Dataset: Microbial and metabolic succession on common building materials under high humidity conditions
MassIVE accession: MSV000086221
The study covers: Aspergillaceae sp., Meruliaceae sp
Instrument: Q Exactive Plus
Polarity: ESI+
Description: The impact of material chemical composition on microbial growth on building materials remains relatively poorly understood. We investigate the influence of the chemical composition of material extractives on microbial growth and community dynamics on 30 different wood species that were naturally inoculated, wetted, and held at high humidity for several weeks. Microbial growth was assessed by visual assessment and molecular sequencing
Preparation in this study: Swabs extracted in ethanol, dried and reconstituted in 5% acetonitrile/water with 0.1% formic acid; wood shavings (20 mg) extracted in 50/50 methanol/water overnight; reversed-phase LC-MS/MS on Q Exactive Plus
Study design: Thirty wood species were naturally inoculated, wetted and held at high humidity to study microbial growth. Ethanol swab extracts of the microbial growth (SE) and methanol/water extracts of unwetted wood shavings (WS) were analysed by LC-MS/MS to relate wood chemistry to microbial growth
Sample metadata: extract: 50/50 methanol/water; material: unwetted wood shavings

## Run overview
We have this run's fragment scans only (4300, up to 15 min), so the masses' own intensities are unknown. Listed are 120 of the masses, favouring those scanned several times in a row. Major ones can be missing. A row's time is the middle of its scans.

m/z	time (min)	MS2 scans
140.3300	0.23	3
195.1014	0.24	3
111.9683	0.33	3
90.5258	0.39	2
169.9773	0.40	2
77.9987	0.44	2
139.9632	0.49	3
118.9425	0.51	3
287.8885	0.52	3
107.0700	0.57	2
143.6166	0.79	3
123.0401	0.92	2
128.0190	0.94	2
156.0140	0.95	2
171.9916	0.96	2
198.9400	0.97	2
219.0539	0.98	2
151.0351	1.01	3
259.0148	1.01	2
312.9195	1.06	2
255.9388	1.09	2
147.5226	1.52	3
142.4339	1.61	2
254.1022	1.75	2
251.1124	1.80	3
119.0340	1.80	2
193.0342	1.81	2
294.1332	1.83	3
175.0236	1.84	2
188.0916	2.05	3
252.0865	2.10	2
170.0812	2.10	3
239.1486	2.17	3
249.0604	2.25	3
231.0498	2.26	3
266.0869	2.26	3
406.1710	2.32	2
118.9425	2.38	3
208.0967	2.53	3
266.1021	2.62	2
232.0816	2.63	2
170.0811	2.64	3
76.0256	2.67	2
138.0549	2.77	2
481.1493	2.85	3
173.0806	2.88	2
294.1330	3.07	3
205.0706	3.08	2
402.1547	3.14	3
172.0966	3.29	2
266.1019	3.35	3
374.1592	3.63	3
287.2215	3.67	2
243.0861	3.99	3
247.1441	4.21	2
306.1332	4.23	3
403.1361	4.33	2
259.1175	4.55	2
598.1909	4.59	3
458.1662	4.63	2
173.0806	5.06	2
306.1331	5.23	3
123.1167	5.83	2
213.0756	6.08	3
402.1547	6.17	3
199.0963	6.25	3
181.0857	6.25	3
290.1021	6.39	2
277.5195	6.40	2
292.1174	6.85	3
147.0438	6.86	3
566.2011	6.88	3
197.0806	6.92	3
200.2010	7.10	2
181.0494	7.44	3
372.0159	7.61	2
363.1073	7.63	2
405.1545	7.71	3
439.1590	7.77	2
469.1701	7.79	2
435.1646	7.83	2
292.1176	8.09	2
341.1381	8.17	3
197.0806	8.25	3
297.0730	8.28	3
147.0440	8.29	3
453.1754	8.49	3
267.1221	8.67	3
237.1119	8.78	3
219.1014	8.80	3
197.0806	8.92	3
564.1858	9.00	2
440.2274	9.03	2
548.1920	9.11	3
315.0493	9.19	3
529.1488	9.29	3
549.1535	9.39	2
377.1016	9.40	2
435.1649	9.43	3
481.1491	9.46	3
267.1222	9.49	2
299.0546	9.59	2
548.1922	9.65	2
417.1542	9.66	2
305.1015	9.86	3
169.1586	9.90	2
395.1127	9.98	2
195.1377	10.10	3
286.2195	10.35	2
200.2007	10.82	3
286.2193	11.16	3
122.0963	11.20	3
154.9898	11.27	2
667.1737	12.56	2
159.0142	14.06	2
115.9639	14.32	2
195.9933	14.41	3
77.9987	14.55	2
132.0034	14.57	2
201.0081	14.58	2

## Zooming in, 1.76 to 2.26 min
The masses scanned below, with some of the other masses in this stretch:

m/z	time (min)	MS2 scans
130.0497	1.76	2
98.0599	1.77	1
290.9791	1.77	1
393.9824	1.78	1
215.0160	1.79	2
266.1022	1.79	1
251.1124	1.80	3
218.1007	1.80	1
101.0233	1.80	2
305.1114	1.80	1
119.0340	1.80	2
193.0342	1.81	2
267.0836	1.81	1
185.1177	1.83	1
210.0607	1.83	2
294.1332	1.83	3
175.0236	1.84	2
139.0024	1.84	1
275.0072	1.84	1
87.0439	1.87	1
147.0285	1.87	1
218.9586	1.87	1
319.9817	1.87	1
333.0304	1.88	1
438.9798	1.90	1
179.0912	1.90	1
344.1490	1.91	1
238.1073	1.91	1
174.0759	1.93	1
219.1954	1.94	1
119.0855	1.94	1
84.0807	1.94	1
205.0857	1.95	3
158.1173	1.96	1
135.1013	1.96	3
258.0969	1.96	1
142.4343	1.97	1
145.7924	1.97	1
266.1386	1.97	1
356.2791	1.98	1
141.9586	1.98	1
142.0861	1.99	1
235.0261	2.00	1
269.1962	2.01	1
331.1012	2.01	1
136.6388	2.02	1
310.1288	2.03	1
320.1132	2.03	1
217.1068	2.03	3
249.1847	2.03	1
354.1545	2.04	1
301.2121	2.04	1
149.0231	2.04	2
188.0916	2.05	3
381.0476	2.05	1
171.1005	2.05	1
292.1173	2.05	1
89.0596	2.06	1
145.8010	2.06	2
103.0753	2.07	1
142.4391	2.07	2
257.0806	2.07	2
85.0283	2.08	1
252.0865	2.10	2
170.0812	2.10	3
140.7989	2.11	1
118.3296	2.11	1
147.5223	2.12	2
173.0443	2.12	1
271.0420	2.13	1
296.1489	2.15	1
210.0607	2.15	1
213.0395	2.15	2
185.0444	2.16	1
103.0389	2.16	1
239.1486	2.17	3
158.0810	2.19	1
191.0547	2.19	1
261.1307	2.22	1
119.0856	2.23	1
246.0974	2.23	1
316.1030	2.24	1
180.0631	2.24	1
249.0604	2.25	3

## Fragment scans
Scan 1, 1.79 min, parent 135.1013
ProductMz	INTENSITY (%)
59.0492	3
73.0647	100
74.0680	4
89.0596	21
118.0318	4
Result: Likely 2-(2-Ethoxyethoxy)ethanol, CCOCCOCCO (C6H14O3, [M+H]+). (p = 0.80). Class: Organooxygen compounds.
Chance of each structure for C6H14O3 [M+H]+: 0.80 2-(2-Ethoxyethoxy)ethanol, CCOCCOCCO | 0.20 not listed
Peak formulas, by exact mass: 89.0596 = C4H9O2+ | 73.0647 = C4H9O+ (*CCOCC)

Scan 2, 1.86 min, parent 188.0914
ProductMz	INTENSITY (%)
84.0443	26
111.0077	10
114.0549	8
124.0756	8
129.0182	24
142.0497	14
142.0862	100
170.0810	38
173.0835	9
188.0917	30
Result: Ion formula C8H14NO4+; adduct and structure open. (p = 1.00).
Peak formulas, by exact mass: 188.0917 = C8H14NO4+ precursor | 170.0810 = C8H12NO3+ | 142.0862 = C7H12NO2+ | 142.0497 = C6H8NO3+ | 129.0182 = C5H5O4+ | 124.0756 = C7H10NO+ | 114.0549 = C5H8NO2+ | 111.0077 = C5H3O3+ | 84.0443 = C4H6NO+

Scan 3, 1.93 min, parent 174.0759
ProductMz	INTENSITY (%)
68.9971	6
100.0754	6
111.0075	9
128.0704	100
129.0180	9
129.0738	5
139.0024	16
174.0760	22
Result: Ion C7H12NO4+, likely [M+H]+ of C7H11NO4; structure open. (p = 0.81). Class: Carboxylic acids and derivatives.
Peak formulas, by exact mass: 174.0760 = C7H12NO4+ precursor | 129.0180 = C5H5O4+ | 128.0704 = C6H10NO2+ | 111.0075 = C5H3O3+ | 100.0754 = C5H10NO+ | 68.9971 = C3HO2+

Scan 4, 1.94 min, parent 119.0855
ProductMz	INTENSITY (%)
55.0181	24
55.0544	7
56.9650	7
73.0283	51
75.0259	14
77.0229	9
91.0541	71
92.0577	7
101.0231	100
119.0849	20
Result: Tentative composition C9H11+. Much of the strong signal is not assigned to this ion.

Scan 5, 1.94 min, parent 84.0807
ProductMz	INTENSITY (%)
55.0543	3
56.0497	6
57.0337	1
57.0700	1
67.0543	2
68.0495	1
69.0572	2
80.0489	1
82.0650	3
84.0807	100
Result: Ion formula C5H10N+; adduct and structure open. (p = 1.00).
Peak formulas, by exact mass: 84.0807 = C5H10N+ precursor | 68.0495 = C4H6N+ | 67.0543 = C5H7+ | 57.0700 = C4H9+ | 56.0497 = C3H6N+ | 55.0543 = C4H7+

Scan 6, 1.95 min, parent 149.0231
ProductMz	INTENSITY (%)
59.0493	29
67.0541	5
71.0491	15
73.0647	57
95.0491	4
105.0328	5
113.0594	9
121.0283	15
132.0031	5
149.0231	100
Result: Tentative composition C8H5O3+. This scan alone may not settle the call.

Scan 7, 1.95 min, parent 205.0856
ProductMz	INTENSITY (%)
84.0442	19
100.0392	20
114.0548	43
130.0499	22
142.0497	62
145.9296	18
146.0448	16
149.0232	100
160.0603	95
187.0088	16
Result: Tentative composition C12H13O3+. Much of the strong signal is not assigned to this ion.

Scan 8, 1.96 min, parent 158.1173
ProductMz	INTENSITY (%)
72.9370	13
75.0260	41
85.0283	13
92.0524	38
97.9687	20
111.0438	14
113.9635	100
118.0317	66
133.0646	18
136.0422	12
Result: Tentative composition C8H16NO2+. Much of the strong signal is not assigned to this ion.

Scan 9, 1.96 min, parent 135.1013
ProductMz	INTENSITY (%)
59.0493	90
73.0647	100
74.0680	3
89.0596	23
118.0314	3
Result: Likely 2-(2-Ethoxyethoxy)ethanol, CCOCCOCCO (C6H14O3, [M+H]+). (p = 0.79). Class: Organooxygen compounds.
Chance of each structure for C6H14O3 [M+H]+: 0.79 2-(2-Ethoxyethoxy)ethanol, CCOCCOCCO | 0.21 not listed
Peak formulas, by exact mass: 89.0596 = C4H9O2+ | 73.0647 = C4H9O+ (*CCOCC) | 59.0493 = C3H7O+

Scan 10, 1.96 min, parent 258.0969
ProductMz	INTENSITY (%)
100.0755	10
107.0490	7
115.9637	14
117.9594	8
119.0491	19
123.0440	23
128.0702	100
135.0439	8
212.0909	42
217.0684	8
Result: Tentative composition C11H16NO6+. (p = 0.70).
Peak formulas, by exact mass: 212.0909 = C10H14NO4+ | 135.0439 = C8H7O2+ | 128.0702 = C6H10NO2+ | 123.0440 = C7H7O2+ | 119.0491 = C8H7O+ | 107.0490 = C7H7O+ | 100.0755 = C5H10NO+

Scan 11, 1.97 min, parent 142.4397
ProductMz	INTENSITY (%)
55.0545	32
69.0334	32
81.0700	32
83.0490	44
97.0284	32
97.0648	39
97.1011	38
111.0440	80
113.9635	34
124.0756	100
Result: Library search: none. Formula: undetermined.

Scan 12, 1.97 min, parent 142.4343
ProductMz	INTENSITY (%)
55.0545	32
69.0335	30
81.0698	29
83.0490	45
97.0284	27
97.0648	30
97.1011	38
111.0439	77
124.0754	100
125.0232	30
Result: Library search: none. Formula: undetermined.

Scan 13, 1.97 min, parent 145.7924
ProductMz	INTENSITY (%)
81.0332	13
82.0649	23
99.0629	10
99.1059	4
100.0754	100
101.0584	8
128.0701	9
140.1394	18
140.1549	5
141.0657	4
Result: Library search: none. Formula: undetermined.

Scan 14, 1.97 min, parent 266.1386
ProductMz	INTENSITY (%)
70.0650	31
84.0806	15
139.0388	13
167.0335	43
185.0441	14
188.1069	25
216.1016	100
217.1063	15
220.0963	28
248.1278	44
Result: Ion formula C14H20NO4+; adduct and structure open. (p = 0.98).
Peak formulas, by exact mass: 248.1278 = C14H18NO3+ | 220.0963 = C12H14NO3+ | 216.1016 = C13H14NO2+ | 188.1069 = C12H14NO+ | 167.0335 = C8H7O4+ | 139.0388 = C7H7O3+ | 84.0806 = C5H10N+ | 70.0650 = C4H8N+

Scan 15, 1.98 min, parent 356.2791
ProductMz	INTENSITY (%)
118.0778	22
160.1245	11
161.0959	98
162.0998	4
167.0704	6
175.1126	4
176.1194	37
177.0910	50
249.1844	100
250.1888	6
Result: Tentative composition C20H38NO4+. (p = 0.78).
Peak formulas, by exact mass: 177.0910 = C11H13O2+ | 176.1194 = C12H16O+• | 167.0704 = C9H11O3+ | 161.0959 = C11H13O+ | 160.1245 = C12H16+• | 118.0778 = C9H10+•

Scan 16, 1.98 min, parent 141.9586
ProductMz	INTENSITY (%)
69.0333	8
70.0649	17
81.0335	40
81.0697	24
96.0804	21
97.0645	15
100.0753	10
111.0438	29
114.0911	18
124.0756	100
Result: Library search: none. Formula: undetermined.

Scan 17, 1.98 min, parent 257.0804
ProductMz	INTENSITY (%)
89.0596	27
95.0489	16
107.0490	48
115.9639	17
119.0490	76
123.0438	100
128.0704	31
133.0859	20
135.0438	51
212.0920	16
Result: Ion C15H13O4+, likely [M+H]+ of C15H12O4; structure open. (p = 0.96).
Peak formulas, by exact mass: 135.0438 = C8H7O2+ | 123.0438 = C7H7O2+ | 119.0490 = C8H7O+ | 107.0490 = C7H7O+ | 95.0489 = C6H7O+

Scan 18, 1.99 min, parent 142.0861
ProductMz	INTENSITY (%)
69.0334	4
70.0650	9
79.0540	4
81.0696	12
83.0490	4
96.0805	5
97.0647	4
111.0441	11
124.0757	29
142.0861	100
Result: Tentative composition C7H12NO2+. (p = 0.78).
Peak formulas, by exact mass: 142.0861 = C7H12NO2+ precursor | 124.0757 = C7H10NO+ | 111.0441 = C6H7O2+ | 97.0647 = C6H9O+ | 96.0805 = C6H10N+ | 83.0490 = C5H7O+ | 81.0696 = C6H9+ | 79.0540 = C6H7+ | 70.0650 = C4H8N+ | 69.0334 = C4H5O+

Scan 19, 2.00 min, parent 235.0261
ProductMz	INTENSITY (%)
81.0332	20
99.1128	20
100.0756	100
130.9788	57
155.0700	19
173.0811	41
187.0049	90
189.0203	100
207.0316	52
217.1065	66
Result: Reads as iron adduct ion (FeC7H15O5+). (p = 0.77)

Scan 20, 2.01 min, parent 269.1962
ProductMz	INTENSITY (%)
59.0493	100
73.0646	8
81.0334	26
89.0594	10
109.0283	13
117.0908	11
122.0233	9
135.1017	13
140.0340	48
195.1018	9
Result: [2M+H]+ of C6H14O3; best candidate, uncertain: Diglyme, COCCOCCOC. This ion alone may not settle the call. (p = 0.53).
Peak formulas, by exact mass: 135.1017 = C6H15O3+ | 117.0908 = C6H13O2+ | 89.0594 = C4H9O2+ | 81.0334 = C5H5O+ | 73.0646 = C4H9O+ | 59.0493 = C3H7O+

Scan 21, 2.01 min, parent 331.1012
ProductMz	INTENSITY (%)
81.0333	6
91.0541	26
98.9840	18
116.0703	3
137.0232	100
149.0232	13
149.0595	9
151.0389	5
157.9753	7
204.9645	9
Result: Tentative composition C14H19O9+. (p = 0.65).
Peak formulas, by exact mass: 151.0389 = C8H7O3+ | 149.0595 = C9H9O2+ | 149.0232 = C8H5O3+ | 137.0232 = C7H5O3+ | 91.0541 = C7H7+ | 81.0333 = C5H5O+

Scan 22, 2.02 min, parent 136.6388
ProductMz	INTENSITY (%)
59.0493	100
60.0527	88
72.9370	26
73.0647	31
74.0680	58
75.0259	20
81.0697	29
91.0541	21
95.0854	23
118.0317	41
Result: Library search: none. Formula: undetermined.

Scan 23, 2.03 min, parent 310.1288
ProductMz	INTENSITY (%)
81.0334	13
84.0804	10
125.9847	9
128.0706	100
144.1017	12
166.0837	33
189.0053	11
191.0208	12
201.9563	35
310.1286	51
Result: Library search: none. Formula: undetermined. Fragments with one fitting formula: 144.1017 C7H14NO2+, 128.0706 C6H10NO2+, 84.0804 C5H10N+, 81.0334 C5H5O+.

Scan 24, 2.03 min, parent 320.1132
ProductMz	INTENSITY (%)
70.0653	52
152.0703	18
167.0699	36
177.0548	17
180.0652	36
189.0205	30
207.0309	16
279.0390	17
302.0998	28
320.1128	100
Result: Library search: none. Formula: undetermined. Fragments with one fitting formula: 152.0703 C8H10NO2+, 70.0653 C4H8N+. Possible markers: 70.0653 (proline immonium).

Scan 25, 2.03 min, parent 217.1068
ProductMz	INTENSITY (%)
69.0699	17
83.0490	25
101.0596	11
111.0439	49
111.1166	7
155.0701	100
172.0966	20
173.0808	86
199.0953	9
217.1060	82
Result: Ion formula C10H17O5+; adduct and structure open. (p = 0.99).
Peak formulas, by exact mass: 217.1060 = C10H17O5+ precursor | 199.0953 = C10H15O4+ | 173.0808 = C8H13O4+ | 155.0701 = C8H11O3+ | 111.1166 = C8H15+ | 111.0439 = C6H7O2+ | 101.0596 = C5H9O2+ | 83.0490 = C5H7O+ | 69.0699 = C5H9+

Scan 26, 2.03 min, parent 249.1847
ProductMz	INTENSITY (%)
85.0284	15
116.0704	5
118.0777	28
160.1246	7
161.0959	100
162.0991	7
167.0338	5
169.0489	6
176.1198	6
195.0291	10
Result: Ion formula C16H25O2+; adduct and structure open. May be an in-source fragment. (p = 0.98).
Peak formulas, by exact mass: 161.0959 = C11H13O+ | 118.0777 = C9H10+• | 85.0284 = C4H5O2+

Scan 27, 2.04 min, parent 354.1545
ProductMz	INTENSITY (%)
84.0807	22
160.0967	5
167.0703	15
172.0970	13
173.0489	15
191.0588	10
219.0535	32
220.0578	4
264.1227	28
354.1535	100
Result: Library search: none. Formula: undetermined. Fragments with one fitting formula: 172.0970 C8H14NO3+, 167.0703 C9H11O3+, 160.0967 C7H14NO3+, 84.0807 C5H10N+. Possible markers: 84.0807 (lysine or pipecolate immonium).

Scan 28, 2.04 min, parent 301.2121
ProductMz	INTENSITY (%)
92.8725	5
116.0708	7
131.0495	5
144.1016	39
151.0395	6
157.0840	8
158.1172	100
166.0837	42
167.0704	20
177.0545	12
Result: Ion C15H29N2O4+, likely [M+H]+ of C15H28N2O4; structure open. (p = 0.71).
Peak formulas, by exact mass: 158.1172 = C8H16NO2+ | 151.0395 = C8H7O3+ | 144.1016 = C7H14NO2+ | 131.0495 = C9H7O+ | 116.0708 = C5H10NO2+

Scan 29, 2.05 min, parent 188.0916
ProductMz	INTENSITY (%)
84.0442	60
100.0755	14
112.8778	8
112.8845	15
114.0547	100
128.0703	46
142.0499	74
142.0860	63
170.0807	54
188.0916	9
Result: Ion C8H14NO4+, likely [M+H]+ of C8H13NO4; structure open. (p = 0.83). Class: Carboxylic acids and derivatives.
Peak formulas, by exact mass: 188.0916 = C8H14NO4+ precursor | 170.0807 = C8H12NO3+ | 142.0860 = C7H12NO2+ | 142.0499 = C6H8NO3+ | 128.0703 = C6H10NO2+ | 114.0547 = C5H8NO2+ | 100.0755 = C5H10NO+ | 84.0442 = C4H6NO+

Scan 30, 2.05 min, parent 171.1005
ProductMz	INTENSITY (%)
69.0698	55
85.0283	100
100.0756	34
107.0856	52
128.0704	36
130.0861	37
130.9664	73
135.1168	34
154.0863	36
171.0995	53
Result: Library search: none. Formula: undetermined. Precursor loses CH2O2 + H2O to 107.0856. Fragments with one fitting formula: 130.0861 C6H12NO2+, 128.0704 C6H10NO2+, 107.0856 C8H11+, 100.0756 C5H10NO+, 85.0283 C4H5O2+, 69.0698 C5H9+.

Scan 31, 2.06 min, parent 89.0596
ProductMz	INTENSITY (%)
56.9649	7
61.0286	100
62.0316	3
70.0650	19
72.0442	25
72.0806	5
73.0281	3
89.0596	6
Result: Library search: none. Formula: undetermined. Precursor loses C2H4 to 61.0286. Fragments with one fitting formula: 61.0286 C2H5O2+.

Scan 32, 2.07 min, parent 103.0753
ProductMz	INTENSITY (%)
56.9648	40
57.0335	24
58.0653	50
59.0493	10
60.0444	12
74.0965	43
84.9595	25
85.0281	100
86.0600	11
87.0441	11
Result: Tentative composition C5H11O2+.

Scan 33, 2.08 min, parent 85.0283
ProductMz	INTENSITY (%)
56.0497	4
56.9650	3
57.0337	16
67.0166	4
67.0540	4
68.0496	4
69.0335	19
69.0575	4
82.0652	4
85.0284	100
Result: Ion formula C4H5O2+; adduct and structure open. May be an in-source fragment.

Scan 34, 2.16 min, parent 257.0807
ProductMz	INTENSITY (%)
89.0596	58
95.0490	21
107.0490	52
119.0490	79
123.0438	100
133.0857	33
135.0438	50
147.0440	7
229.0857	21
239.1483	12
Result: Ion C15H13O4+, likely [M+H]+ of C15H12O4; structure open. (p = 0.96).
Peak formulas, by exact mass: 229.0857 = C14H13O3+ | 147.0440 = C9H7O2+ | 135.0438 = C8H7O2+ | 123.0438 = C7H7O2+ | 119.0490 = C8H7O+ | 107.0490 = C7H7O+ | 95.0490 = C6H7O+

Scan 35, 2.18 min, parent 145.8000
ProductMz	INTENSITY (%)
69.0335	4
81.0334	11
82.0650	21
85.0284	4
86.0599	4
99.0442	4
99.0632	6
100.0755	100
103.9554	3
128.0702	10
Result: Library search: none. Formula: undetermined.

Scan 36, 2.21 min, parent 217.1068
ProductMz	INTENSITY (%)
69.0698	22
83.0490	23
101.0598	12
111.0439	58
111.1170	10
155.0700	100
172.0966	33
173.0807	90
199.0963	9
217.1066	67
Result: Ion formula C10H17O5+; adduct and structure open. (p = 0.99).
Peak formulas, by exact mass: 217.1066 = C10H17O5+ precursor | 199.0963 = C10H15O4+ | 173.0807 = C8H13O4+ | 155.0700 = C8H11O3+ | 111.1170 = C8H15+ | 111.0439 = C6H7O2+ | 101.0598 = C5H9O2+ | 83.0490 = C5H7O+ | 69.0698 = C5H9+

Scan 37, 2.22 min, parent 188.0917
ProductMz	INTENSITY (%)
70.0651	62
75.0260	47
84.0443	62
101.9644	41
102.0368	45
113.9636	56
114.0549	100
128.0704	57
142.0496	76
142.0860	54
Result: Ion formula C8H14NO4+; adduct and structure open. (p = 1.00).
Peak formulas, by exact mass: 142.0860 = C7H12NO2+ | 142.0496 = C6H8NO3+ | 128.0704 = C6H10NO2+ | 114.0549 = C5H8NO2+ | 84.0443 = C4H6NO+ | 70.0651 = C4H8N+

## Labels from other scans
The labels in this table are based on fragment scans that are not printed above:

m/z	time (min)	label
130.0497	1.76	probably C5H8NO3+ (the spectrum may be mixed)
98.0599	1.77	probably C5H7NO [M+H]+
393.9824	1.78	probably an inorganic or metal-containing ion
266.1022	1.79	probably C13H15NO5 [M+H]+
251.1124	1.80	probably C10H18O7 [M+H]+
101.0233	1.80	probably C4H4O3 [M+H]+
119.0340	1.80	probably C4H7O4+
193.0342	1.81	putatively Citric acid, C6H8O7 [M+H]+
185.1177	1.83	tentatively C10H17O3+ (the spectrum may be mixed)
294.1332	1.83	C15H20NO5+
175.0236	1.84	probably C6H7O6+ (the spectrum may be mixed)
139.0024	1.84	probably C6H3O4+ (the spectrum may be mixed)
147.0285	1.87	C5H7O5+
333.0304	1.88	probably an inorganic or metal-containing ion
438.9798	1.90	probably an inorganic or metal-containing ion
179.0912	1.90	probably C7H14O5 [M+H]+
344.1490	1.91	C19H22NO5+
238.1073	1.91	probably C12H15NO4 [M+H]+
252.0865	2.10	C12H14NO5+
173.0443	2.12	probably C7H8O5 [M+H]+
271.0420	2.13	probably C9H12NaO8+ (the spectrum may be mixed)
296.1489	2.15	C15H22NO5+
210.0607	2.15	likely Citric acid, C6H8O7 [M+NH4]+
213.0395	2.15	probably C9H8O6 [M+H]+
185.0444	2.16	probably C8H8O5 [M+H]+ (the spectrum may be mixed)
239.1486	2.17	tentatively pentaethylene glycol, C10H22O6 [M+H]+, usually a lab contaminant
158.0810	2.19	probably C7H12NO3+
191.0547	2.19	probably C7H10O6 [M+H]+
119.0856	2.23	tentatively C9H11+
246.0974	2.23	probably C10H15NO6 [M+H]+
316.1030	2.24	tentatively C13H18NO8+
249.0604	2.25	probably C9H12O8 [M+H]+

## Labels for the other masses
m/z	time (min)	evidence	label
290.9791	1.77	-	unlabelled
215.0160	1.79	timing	probably [M+Na]+ of the molecule that gives 193.0342 (putatively Citric acid)
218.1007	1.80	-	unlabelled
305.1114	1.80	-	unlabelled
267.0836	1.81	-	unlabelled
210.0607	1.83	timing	probably [M+NH4]+ of the molecule that gives 193.0342 (putatively Citric acid)
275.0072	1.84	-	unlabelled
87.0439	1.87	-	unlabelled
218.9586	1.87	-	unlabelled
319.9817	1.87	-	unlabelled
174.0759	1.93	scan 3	probably C7H11NO4 [M+H]+
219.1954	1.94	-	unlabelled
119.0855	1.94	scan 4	tentatively C9H11+ (the spectrum may be mixed)
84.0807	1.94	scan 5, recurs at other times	C5H10N+ (perhaps background, or a peak's tail)
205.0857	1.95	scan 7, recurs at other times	tentatively C12H13O3+ (the spectrum may be mixed) (perhaps background, or a peak's tail)
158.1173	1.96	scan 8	tentatively C8H16NO2+ (the spectrum may be mixed)
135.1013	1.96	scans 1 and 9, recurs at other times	likely 2-(2-Ethoxyethoxy)ethanol, C6H14O3 [M+H]+, usually a lab contaminant (perhaps background, or a peak's tail)
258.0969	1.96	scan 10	tentatively C11H16NO6+
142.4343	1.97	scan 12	unlabelled
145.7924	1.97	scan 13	unlabelled
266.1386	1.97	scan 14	C14H20NO4+
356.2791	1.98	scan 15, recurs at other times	tentatively C20H38NO4+ (perhaps background, or a peak's tail)
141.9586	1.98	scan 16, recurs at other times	unlabelled (perhaps background, or a peak's tail)
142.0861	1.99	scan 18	tentatively C7H12NO2+
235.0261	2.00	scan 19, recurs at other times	probably an iron adduct ion (perhaps background, or a peak's tail)
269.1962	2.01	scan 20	tentatively Diglyme, C6H14O3 [2M+H]+, usually a lab contaminant
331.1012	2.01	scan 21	tentatively C14H19O9+
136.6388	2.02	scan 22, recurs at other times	unlabelled (perhaps background, or a peak's tail)
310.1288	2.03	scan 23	unlabelled
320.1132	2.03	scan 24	unlabelled
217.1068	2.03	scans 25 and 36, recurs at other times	C10H17O5+ (perhaps background, or a peak's tail)
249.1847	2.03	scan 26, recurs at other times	C16H25O2+ (perhaps background, or a peak's tail)
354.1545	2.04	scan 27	unlabelled
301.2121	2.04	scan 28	probably C15H28N2O4 [M+H]+
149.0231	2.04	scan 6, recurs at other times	tentatively C8H5O3+ (perhaps background, or a peak's tail)
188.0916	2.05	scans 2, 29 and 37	probably C8H13NO4 [M+H]+
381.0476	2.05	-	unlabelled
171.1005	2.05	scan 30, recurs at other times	unlabelled (perhaps background, or a peak's tail)
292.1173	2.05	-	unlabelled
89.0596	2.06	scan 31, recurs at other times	unlabelled (perhaps background, or a peak's tail)
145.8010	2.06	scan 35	unlabelled
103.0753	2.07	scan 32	tentatively C5H11O2+
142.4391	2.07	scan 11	unlabelled
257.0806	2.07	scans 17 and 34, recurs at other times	probably C15H12O4 [M+H]+ (perhaps background, or a peak's tail)
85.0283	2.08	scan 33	probably C4H5O2+
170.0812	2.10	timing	probably [M+H-H2O]+ of the molecule that gives 188.0916 (C8H13NO4)
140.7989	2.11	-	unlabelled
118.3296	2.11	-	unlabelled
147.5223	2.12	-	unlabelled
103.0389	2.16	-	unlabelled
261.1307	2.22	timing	probably [M+Na]+ of the molecule that gives 239.1486 (tentatively pentaethylene glycol), usually a lab contaminant
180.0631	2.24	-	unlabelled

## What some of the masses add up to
- At 1.81 min, 3 masses probably come from one molecule, putatively Citric acid (C6H8O7): 193.0342 [M+H]+, 215.0160 [M+Na]+ and 210.0607 [M+NH4]+.
- At 2.05 min, 2 masses probably come from one molecule, C8H13NO4: 188.0916 [M+H]+ and 170.0812 [M+H-H2O]+.
- At 2.17 min, 2 masses probably come from one molecule, tentatively pentaethylene glycol (C10H22O6), usually a lab contaminant: 239.1486 [M+H]+ and 261.1307 [M+Na]+.